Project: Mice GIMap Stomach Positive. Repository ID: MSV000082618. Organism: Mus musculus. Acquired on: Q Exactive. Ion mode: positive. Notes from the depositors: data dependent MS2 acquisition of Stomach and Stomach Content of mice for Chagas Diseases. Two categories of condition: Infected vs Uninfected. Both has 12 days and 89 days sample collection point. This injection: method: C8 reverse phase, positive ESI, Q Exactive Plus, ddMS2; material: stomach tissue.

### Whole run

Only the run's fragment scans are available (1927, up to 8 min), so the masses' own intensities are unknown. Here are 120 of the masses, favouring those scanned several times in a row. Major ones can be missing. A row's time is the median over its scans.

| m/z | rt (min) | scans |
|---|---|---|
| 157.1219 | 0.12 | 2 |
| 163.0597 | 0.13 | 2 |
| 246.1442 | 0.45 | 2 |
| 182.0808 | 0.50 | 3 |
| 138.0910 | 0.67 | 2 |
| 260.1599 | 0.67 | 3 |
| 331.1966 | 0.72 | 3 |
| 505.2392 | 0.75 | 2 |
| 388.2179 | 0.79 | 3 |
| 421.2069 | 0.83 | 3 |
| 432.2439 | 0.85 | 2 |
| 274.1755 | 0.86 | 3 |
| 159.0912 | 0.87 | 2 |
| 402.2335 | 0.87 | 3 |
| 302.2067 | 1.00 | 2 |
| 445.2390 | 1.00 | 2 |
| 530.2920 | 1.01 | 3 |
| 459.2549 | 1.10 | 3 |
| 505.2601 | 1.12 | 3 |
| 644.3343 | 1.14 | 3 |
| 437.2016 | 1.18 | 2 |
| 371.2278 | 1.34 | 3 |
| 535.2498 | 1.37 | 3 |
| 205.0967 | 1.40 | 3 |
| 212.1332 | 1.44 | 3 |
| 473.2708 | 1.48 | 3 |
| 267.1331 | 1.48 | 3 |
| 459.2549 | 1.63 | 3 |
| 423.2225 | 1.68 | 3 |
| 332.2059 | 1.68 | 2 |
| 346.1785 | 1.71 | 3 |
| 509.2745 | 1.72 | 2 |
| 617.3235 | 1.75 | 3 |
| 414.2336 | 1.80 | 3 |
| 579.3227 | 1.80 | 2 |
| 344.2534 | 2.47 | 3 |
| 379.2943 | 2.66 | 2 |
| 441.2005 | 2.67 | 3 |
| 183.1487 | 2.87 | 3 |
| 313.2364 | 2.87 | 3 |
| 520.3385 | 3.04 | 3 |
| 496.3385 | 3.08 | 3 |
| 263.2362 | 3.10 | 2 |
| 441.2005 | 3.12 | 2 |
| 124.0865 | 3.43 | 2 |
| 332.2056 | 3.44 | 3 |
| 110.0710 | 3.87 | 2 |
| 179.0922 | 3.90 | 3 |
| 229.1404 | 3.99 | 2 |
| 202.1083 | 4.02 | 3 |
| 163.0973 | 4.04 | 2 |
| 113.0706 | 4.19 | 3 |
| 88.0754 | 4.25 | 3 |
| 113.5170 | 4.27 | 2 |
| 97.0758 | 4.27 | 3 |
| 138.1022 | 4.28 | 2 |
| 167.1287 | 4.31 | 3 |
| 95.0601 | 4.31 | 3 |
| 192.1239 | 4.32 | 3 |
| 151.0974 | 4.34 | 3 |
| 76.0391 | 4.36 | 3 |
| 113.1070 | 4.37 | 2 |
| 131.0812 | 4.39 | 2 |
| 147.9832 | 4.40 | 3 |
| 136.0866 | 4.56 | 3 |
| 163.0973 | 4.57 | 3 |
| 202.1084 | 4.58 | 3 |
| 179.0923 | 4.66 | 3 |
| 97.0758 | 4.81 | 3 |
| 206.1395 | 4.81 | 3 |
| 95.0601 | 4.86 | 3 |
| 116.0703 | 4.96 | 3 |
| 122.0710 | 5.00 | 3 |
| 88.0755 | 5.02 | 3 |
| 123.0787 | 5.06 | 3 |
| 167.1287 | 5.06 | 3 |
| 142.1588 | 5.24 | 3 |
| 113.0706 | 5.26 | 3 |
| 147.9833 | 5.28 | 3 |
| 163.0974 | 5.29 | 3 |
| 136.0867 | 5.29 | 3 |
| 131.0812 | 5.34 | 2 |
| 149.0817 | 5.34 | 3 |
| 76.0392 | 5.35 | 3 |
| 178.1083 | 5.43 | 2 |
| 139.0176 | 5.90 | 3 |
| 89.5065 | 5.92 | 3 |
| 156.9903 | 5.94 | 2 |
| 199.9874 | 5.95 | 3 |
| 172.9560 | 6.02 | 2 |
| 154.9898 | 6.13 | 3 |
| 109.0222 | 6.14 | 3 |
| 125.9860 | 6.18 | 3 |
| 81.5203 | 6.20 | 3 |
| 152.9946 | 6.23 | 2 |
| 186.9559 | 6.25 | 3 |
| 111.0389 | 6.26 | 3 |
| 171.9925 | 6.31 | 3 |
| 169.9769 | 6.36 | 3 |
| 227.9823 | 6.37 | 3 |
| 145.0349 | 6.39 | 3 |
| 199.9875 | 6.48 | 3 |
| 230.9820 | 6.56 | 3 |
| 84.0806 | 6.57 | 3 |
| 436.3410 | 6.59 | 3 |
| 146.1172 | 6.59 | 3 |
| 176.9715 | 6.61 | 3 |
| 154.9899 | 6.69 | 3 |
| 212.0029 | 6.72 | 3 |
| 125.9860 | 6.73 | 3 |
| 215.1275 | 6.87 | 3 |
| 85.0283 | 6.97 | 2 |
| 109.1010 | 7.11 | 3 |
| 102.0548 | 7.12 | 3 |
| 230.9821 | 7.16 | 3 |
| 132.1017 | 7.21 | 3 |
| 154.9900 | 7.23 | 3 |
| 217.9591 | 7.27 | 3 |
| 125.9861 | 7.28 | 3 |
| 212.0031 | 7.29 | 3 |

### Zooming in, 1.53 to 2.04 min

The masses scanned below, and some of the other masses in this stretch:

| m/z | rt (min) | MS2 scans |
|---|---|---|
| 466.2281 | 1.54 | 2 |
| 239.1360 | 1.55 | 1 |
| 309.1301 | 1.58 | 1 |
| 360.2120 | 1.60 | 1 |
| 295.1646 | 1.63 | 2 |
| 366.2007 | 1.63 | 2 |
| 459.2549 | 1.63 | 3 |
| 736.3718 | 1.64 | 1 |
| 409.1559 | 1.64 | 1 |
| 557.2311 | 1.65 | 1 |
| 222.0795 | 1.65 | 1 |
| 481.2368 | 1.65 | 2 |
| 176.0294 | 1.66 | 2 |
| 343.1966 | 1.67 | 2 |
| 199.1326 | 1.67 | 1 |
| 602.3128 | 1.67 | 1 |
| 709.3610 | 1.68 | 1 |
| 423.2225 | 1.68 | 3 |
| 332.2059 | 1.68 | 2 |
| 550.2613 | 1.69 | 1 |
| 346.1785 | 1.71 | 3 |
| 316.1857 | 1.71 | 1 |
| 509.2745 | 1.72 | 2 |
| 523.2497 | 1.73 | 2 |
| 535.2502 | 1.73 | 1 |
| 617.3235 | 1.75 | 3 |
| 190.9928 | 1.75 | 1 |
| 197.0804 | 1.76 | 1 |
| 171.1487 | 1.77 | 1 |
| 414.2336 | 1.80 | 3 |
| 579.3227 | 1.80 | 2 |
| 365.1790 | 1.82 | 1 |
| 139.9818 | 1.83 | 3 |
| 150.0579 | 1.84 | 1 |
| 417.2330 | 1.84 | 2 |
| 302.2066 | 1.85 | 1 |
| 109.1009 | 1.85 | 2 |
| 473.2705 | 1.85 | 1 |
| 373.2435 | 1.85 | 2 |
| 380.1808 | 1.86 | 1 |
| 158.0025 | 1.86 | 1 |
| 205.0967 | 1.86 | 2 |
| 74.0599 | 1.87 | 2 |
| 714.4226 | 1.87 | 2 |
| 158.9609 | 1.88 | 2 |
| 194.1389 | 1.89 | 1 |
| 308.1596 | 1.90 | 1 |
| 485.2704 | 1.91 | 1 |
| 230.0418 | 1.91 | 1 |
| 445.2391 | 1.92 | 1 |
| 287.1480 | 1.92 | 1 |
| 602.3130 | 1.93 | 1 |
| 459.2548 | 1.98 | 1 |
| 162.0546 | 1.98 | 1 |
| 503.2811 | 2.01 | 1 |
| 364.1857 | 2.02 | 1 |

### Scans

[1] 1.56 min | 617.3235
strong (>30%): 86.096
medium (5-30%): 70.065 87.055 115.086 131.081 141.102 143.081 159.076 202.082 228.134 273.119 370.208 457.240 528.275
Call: Small ions: 159.076 C6H11N2O3+, 143.081 C6H11N2O2+, 141.102 C7H13N2O+, 131.081 C5H11N2O2+, 115.086 C5H11N2O+, 87.055 C3H7N2O+, 86.096 C5H12N+, 70.065 C4H8N+. Ranked ion formulas (unconfirmed): C25H45N8O10+, score 0.46. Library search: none.

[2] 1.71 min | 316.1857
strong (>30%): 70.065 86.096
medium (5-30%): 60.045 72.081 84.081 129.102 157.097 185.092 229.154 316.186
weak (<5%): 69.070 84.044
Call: Tentatively Ser-Pro-Ile, CCC(C)C(NC(=O)C1CCCN1C(=O)C(N)CO)C(=O)O or a related isomer (C14H25N3O5, [M+H]+).
Peak formulas, by exact mass: 60.045 C2H6NO+ | 69.070 C5H9+ | 70.065 C4H8N+ | 72.081 C4H10N+ | 84.044 C4H6NO+ | 84.081 C5H10N+ | 86.096 C5H12N+ | 129.102 C6H13N2O+ | 157.097 C7H13N2O2+ | 185.092 C8H13N2O3+ | 229.154 C11H21N2O3+ (loss of C3H5NO2) | 316.186 C14H26N3O5+ precursor

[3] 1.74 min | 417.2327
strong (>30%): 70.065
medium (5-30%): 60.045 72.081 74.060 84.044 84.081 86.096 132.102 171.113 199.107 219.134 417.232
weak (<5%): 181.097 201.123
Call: Likely formula C18H32N4O7 ([M+H]+, ion C18H33N4O7+).
Peak formulas, by exact mass: 60.045 C2H6NO+ | 70.065 C4H8N+ | 72.081 C4H10N+ | 74.060 C3H8NO+ | 84.044 C4H6NO+ | 84.081 C5H10N+ | 86.096 C5H12N+ | 132.102 C6H14NO2+ | 171.113 C8H15N2O2+ | 181.097 C9H13N2O2+ | 199.107 C9H15N2O3+ | 201.123 C9H17N2O3+ | 219.134 C9H19N2O4+ | 417.232 C18H33N4O7+ precursor

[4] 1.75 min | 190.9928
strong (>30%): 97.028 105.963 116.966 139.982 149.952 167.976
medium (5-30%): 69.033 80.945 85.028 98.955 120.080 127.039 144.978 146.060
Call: Reads as inorganic or metal-containing ion.

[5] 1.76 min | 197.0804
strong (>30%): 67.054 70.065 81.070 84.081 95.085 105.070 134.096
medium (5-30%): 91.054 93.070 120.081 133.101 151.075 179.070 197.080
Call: Losses from the precursor: H2O to 179.070, CH2O2 to 151.075. Small ions: 151.075 C9H11O2+, 134.096 C9H12N+, 120.081 C8H10N+, 105.070 C8H9+, 95.085 C7H11+, 93.070 C7H9+, 91.054 C7H7+, 81.070 C6H9+, 67.054 C5H7+. No confident formula. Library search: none.

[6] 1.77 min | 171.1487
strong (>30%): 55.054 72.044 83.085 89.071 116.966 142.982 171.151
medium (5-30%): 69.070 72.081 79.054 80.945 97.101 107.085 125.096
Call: Small ions: 125.096 C8H13O+, 97.101 C7H13+, 89.071 C3H9N2O+, 83.085 C6H11+, 72.081 C4H10N+, 72.044 C3H6NO+, 69.070 C5H9+, 55.054 C4H7+. No confident formula. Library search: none.

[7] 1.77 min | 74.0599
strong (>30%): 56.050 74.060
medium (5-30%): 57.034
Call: [M+H]+ of C3H7NO; best candidate, uncertain: Aminoacetone, CC(=O)CN.
Peak formulas, by exact mass: 56.050 C3H6N+ (loss of H2O) | 57.034 C3H5O+ (loss of NH3) | 74.060 C3H8NO+ precursor
Candidates for C3H7NO [M+H]+, with the chance of each: 0.52 Aminoacetone, CC(=O)CN | 0.48 not listed

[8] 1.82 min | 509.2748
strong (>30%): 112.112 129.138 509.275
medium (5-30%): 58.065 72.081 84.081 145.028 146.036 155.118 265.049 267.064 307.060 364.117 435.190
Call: Best ion formula, uncertain: C28H37N4O5+.
Peak formulas, by exact mass: 58.065 C3H8N+ | 72.081 C4H10N+ | 84.081 C5H10N+ | 112.112 C7H14N+ | 129.138 C7H17N2+ | 145.028 C9H5O2+ | 146.036 C9H6O2+• | 155.118 C8H15N2O+ | 265.049 C16H9O4+ | 267.064 C16H11O4+ | 307.060 C18H11O5+ | 364.117 C21H18NO5+ | 435.190 C25H27N2O5+ (loss of C3H10N2) | 509.275 C28H37N4O5+ precursor

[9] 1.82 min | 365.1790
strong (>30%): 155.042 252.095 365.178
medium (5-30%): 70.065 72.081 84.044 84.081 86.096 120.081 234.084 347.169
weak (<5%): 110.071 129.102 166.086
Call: Best ion formula, uncertain: C15H26N4NaO5+.
Peak formulas, by exact mass: 70.065 C4H8N+ | 72.081 C4H10N+ | 84.044 C4H6NO+ | 84.081 C5H10N+ | 86.096 C5H12N+ | 110.071 C5H8N3+ | 120.081 C8H10N+ | 129.102 C6H13N2O+ | 155.042 C4H8N2NaO3+ | 166.086 C9H12NO2+ | 234.084 C9H13N3NaO3+ | 252.095 C9H15N3NaO4+ | 347.169 C15H24N4NaO4+ (loss of H2O) | 365.178 C15H26N4NaO5+ precursor

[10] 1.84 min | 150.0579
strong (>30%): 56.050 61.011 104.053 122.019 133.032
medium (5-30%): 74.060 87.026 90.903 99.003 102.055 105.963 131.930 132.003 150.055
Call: Tentatively Methionine, CSCCC(N)C(=O)O or a related isomer (C5H11NO2S, [M+H]+). Class: Carboxylic acids and derivatives.
Peak formulas, by exact mass: 56.050 C3H6N+ (loss of C2H6O2S) | 61.011 C2H5S+ (loss of C3H7NO2) | 74.060 C3H8NO+ (loss of C2H4OS) | 87.026 C4H7S+ (loss of CH5NO2) | 102.055 C4H8NO2+ (loss of CH4S) | 104.053 C4H10NS+ (loss of CH2O2) | 133.032 C5H9O2S+ (loss of NH3)
Candidates for C5H11NO2S [M+H]+, with the chance of each: 0.44 Methionine, CSCCC(N)C(=O)O | 0.56 not listed

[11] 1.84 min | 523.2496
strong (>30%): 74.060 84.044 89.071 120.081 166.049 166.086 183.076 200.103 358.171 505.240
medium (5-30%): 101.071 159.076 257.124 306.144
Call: Likely formula C23H34N6O8 ([M+H]+, ion C23H35N6O8+). Class: Polypeptides.
Peak formulas, by exact mass: 74.060 C3H8NO+ | 84.044 C4H6NO+ | 89.071 C3H9N2O+ | 101.071 C4H9N2O+ | 120.081 C8H10N+ | 159.076 C6H11N2O3+ | 166.049 C8H8NO3+ | 166.086 C9H12NO2+ | 183.076 C8H11N2O3+ | 200.103 C8H14N3O3+ | 257.124 C10H17N4O4+ | 306.144 C15H20N3O4+ | 358.171 C14H24N5O6+ | 505.240 C23H33N6O7+ (loss of H2O)
Candidates for C23H34N6O8 [M+H]+, with the chance of each: 0.16 CC(N)C(=O)NC(CCC(N)=O)C(=O)NCC(=O)NC(C(=O)NC(Cc1ccccc1)C(=O)O)C(C)O (in silico) | 0.84 not listed

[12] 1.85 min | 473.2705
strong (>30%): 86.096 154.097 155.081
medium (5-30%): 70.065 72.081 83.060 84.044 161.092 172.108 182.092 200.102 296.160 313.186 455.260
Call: Likely formula C20H36N6O7 ([M+H]+, ion C20H37N6O7+). Class: Polypeptides.
Peak formulas, by exact mass: 70.065 C4H8N+ | 72.081 C4H10N+ | 83.060 C4H7N2+ | 84.044 C4H6NO+ | 86.096 C5H12N+ | 154.097 C7H12N3O+ | 155.081 C7H11N2O2+ | 161.092 C6H13N2O3+ | 172.108 C7H14N3O2+ | 182.092 C8H12N3O2+ | 200.102 C8H14N3O3+ | 296.160 C14H22N3O4+ | 313.186 C14H25N4O4+ | 455.260 C20H35N6O6+ (loss of H2O)
Candidates for C20H36N6O7 [M+H]+, with the chance of each: 0.17 CCC(C)C(NC(=O)C(C)NC(=O)C(N)CCC(N)=O)C(=O)NC(C)C(=O)NC(C)C(=O)O (in silico) | 0.83 not listed

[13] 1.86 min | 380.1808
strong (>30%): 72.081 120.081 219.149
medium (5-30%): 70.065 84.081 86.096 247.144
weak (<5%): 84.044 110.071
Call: Tentatively Val-Phe-Asp, CC(C)C(N)C(=O)NC(Cc1ccccc1)C(=O)NC(CC(=O)O)C(=O)O or a related isomer (C18H25N3O6, [M+H]+). Class: Polypeptides.
Peak formulas, by exact mass: 70.065 C4H8N+ | 72.081 C4H10N+ | 84.044 C4H6NO+ | 84.081 C5H10N+ | 86.096 C5H12N+ | 110.071 C5H8N3+ | 120.081 C8H10N+ | 219.149 C13H19N2O+ | 247.144 C14H19N2O2+

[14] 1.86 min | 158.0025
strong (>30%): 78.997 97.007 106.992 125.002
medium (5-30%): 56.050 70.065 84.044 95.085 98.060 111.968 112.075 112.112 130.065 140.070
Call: No confident formula. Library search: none.

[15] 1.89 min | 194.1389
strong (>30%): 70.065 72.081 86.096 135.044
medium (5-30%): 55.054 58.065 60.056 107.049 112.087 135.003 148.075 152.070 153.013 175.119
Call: Small ions: 112.087 C5H10N3+, 86.096 C5H12N+, 72.081 C4H10N+, 58.065 C3H8N+. No confident formula. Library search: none.

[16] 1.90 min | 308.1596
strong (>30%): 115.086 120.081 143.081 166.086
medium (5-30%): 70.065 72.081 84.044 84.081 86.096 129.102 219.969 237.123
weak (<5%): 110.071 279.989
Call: Likely formula C15H21N3O4 ([M+H]+, ion C15H22N3O4+).
Peak formulas, by exact mass: 70.065 C4H8N+ | 72.081 C4H10N+ | 84.044 C4H6NO+ | 84.081 C5H10N+ | 86.096 C5H12N+ | 110.071 C5H8N3+ | 115.086 C5H11N2O+ | 120.081 C8H10N+ | 129.102 C6H13N2O+ | 143.081 C6H11N2O2+ | 166.086 C9H12NO2+ | 237.123 C12H17N2O3+ (loss of C3H5NO)

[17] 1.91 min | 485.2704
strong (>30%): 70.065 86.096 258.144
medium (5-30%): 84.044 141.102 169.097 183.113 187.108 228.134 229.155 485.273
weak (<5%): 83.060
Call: Likely formula C21H36N6O7 ([M+H]+, ion C21H37N6O7+). Class: Polypeptides.
Peak formulas, by exact mass: 70.065 C4H8N+ | 83.060 C4H7N2+ | 84.044 C4H6NO+ | 86.096 C5H12N+ | 141.102 C7H13N2O+ | 169.097 C8H13N2O2+ | 183.113 C9H15N2O2+ | 187.108 C8H15N2O3+ | 228.134 C10H18N3O3+ | 229.155 C11H21N2O3+ | 258.144 C11H20N3O4+ | 485.273 C21H37N6O7+ precursor

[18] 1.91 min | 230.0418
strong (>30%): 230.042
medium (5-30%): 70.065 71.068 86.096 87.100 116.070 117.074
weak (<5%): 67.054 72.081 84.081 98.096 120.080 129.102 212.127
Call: The ion is C10H9NNaO4+. Another ion of the same compound would help confirm this.

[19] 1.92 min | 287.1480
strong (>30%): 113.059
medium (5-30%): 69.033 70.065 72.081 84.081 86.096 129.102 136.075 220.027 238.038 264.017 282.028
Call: Small ions: 136.075 C8H10NO+, 129.102 C6H13N2O+, 113.059 C6H9O2+, 86.096 C5H12N+, 84.081 C5H10N+, 72.081 C4H10N+, 70.065 C4H8N+, 69.033 C4H5O+. No confident formula. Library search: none.

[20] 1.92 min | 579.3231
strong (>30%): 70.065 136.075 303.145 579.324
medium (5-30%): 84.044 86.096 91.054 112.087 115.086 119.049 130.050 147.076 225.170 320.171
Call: Likely formula C26H42N8O7 ([M+H]+, ion C26H43N8O7+). Class: Polypeptides.
Peak formulas, by exact mass: 70.065 C4H8N+ | 84.044 C4H6NO+ | 86.096 C5H12N+ | 91.054 C7H7+ | 112.087 C5H10N3+ | 115.086 C5H11N2O+ | 119.049 C8H7O+ | 130.050 C5H8NO3+ | 136.075 C8H10NO+ | 147.076 C5H11N2O3+ | 225.170 C11H21N4O+ | 303.145 C15H19N4O3+ | 320.171 C15H22N5O3+ | 579.324 C26H43N8O7+ precursor
Candidates for C26H42N8O7 [M+H]+, with the chance of each: 0.11 CC(C)CC(NC(=O)C(CCCNC(=N)N)NC(=O)C(N)Cc1ccc(O)cc1)C(=O)NC(CCC(N)=O)C(=O)O (in silico) | 0.89 not listed

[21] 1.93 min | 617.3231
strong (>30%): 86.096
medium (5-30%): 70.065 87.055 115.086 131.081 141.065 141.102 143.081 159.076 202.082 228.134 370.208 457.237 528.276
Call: Small ions: 159.076 C6H11N2O3+, 143.081 C6H11N2O2+, 141.102 C7H13N2O+, 141.065 C6H9N2O2+, 131.081 C5H11N2O2+, 115.086 C5H11N2O+, 87.055 C3H7N2O+, 86.096 C5H12N+, 70.065 C4H8N+. Ranked ion formulas (unconfirmed): C25H45N8O10+, score 0.13. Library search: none.

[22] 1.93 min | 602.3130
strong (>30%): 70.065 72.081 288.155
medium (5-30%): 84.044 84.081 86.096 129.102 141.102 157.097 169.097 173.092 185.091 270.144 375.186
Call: Likely formula C25H43N7O10 ([M+H]+, ion C25H44N7O10+). Class: Polypeptides.
Peak formulas, by exact mass: 70.065 C4H8N+ | 72.081 C4H10N+ | 84.044 C4H6NO+ | 84.081 C5H10N+ | 86.096 C5H12N+ | 129.102 C6H13N2O+ | 141.102 C7H13N2O+ | 157.097 C7H13N2O2+ | 169.097 C8H13N2O2+ | 173.092 C7H13N2O3+ | 185.091 C8H13N2O3+ | 270.144 C12H20N3O4+ | 288.155 C12H22N3O5+ | 375.186 C15H27N4O7+

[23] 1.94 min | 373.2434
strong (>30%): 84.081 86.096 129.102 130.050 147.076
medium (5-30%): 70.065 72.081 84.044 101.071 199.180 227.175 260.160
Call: Tentatively Ile-Ile-Gln, CCC(C)C(N)C(=O)NC(C(=O)NC(CCC(N)=O)C(=O)O)C(C)CC or a related isomer (C17H32N4O5, [M+H]+). Class: Polypeptides.
Peak formulas, by exact mass: 70.065 C4H8N+ | 72.081 C4H10N+ | 84.044 C4H6NO+ | 84.081 C5H10N+ | 86.096 C5H12N+ | 101.071 C4H9N2O+ | 129.102 C6H13N2O+ | 130.050 C5H8NO3+ | 147.076 C5H11N2O3+ | 199.180 C11H23N2O+ | 227.175 C12H23N2O2+ | 260.160 C11H22N3O4+
Candidates for C17H32N4O5 [M+H]+, with the chance of each: 0.17 Ile-Ile-Gln, CCC(C)C(N)C(=O)NC(C(=O)NC(CCC(N)=O)C(=O)O)C(C)CC | 0.05 Ile-Leu-Gln, CCC(C)C(N)C(=O)NC(CC(C)C)C(=O)NC(CCC(N)=O)C(=O)O | 0.04 Leu-Ile-Gln, CCC(C)C(NC(=O)C(N)CC(C)C)C(=O)NC(CCC(N)=O)C(=O)O | 0.04 Leu-Leu-Gln, CC(C)CC(N)C(=O)NC(CC(C)C)C(=O)NC(CCC(N)=O)C(=O)O | 0.70 not listed

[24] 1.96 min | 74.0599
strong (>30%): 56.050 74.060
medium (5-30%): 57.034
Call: [M+H]+ of C3H7NO; best candidate, uncertain: Aminoacetone, CC(=O)CN.
Peak formulas, by exact mass: 56.050 C3H6N+ (loss of H2O) | 57.034 C3H5O+ (loss of NH3) | 74.060 C3H8NO+ precursor
Candidates for C3H7NO [M+H]+, with the chance of each: 0.52 Aminoacetone, CC(=O)CN | 0.48 not listed

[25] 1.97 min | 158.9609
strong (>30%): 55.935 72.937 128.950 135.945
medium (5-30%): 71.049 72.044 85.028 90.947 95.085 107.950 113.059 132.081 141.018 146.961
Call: Reads as inorganic or metal-containing ion.

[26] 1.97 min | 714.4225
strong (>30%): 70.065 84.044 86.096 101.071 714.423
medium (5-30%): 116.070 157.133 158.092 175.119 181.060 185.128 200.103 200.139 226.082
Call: Small ions: 158.092 C6H12N3O2+, 157.133 C8H17N2O+, 116.070 C5H10NO2+, 101.071 C4H9N2O+, 86.096 C5H12N+, 84.044 C4H6NO+, 70.065 C4H8N+. No confident formula. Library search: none.

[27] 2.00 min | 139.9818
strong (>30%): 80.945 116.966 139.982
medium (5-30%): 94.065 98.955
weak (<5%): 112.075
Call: Reads as inorganic or metal-containing ion.

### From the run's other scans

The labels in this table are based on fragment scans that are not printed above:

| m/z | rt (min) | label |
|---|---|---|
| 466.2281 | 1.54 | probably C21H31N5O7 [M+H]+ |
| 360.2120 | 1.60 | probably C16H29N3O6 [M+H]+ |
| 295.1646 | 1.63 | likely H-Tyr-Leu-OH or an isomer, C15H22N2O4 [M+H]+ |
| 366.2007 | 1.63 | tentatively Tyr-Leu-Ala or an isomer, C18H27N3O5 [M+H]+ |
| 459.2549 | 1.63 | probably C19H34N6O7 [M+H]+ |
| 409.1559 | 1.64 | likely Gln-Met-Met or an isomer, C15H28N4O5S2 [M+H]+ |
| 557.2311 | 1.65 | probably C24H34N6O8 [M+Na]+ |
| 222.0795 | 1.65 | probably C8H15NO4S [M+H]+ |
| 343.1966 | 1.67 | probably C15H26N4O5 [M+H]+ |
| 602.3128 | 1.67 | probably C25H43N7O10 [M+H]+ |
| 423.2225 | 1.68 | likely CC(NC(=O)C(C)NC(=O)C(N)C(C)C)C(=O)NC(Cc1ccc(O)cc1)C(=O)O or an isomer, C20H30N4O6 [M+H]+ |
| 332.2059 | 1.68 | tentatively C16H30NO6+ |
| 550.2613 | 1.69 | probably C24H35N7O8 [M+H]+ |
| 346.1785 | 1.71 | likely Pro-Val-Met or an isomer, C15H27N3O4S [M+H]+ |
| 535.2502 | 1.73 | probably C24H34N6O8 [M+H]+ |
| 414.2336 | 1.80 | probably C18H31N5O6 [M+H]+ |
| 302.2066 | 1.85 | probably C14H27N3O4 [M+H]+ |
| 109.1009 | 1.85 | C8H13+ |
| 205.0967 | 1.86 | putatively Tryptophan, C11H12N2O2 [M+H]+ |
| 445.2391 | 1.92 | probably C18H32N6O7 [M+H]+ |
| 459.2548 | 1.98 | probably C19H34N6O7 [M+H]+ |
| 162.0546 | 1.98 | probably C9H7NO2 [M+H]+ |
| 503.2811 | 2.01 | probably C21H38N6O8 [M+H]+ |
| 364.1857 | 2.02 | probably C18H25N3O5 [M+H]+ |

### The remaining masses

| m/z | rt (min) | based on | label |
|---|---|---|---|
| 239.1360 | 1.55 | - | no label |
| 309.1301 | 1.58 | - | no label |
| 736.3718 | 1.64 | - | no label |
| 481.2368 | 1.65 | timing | probably [M+Na]+ of the molecule that gives 459.2549 (C19H34N6O7) |
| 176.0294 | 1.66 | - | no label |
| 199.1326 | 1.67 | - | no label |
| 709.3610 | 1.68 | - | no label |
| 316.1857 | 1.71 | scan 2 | tentatively Ser-Pro-Ile or an isomer, C14H25N3O5 [M+H]+ |
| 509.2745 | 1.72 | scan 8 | tentatively C28H37N4O5+ |
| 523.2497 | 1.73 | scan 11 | probably C23H34N6O8 [M+H]+ |
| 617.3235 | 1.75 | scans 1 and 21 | no label |
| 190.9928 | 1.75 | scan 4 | probably an inorganic or metal-containing ion |
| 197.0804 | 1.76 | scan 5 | no label |
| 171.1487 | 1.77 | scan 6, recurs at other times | no label (perhaps background, or a peak's tail) |
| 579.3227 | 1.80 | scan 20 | probably C26H42N8O7 [M+H]+ |
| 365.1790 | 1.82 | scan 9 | tentatively C15H26N4NaO5+ |
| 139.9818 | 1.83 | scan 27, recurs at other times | probably an inorganic or metal-containing ion (perhaps background, or a peak's tail) |
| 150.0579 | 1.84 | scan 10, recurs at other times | tentatively Methionine or an isomer, C5H11NO2S [M+H]+ (perhaps background, or a peak's tail) |
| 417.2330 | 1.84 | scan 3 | probably C18H32N4O7 [M+H]+ |
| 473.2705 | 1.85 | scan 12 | probably C20H36N6O7 [M+H]+ |
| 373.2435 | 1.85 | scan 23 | tentatively Ile-Ile-Gln or an isomer, C17H32N4O5 [M+H]+ |
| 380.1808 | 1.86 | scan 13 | tentatively Val-Phe-Asp or an isomer, C18H25N3O6 [M+H]+ |
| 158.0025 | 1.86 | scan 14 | no label |
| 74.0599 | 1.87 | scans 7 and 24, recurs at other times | tentatively Aminoacetone, C3H7NO [M+H]+ (perhaps background, or a peak's tail) |
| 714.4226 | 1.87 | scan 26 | no label |
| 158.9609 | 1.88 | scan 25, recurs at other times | probably an inorganic or metal-containing ion (perhaps background, or a peak's tail) |
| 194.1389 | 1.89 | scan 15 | no label |
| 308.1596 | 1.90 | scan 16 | probably C15H21N3O4 [M+H]+ |
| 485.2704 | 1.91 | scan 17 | probably C21H36N6O7 [M+H]+ |
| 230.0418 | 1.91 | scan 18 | probably C10H9NNaO4+ |
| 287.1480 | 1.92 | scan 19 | no label |
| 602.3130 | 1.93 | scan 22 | probably C25H43N7O10 [M+H]+ |

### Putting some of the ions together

- At 1.63 min, 2 masses probably come from one molecule, C19H34N6O7: 459.2549 [M+H]+ and 481.2368 [M+Na]+.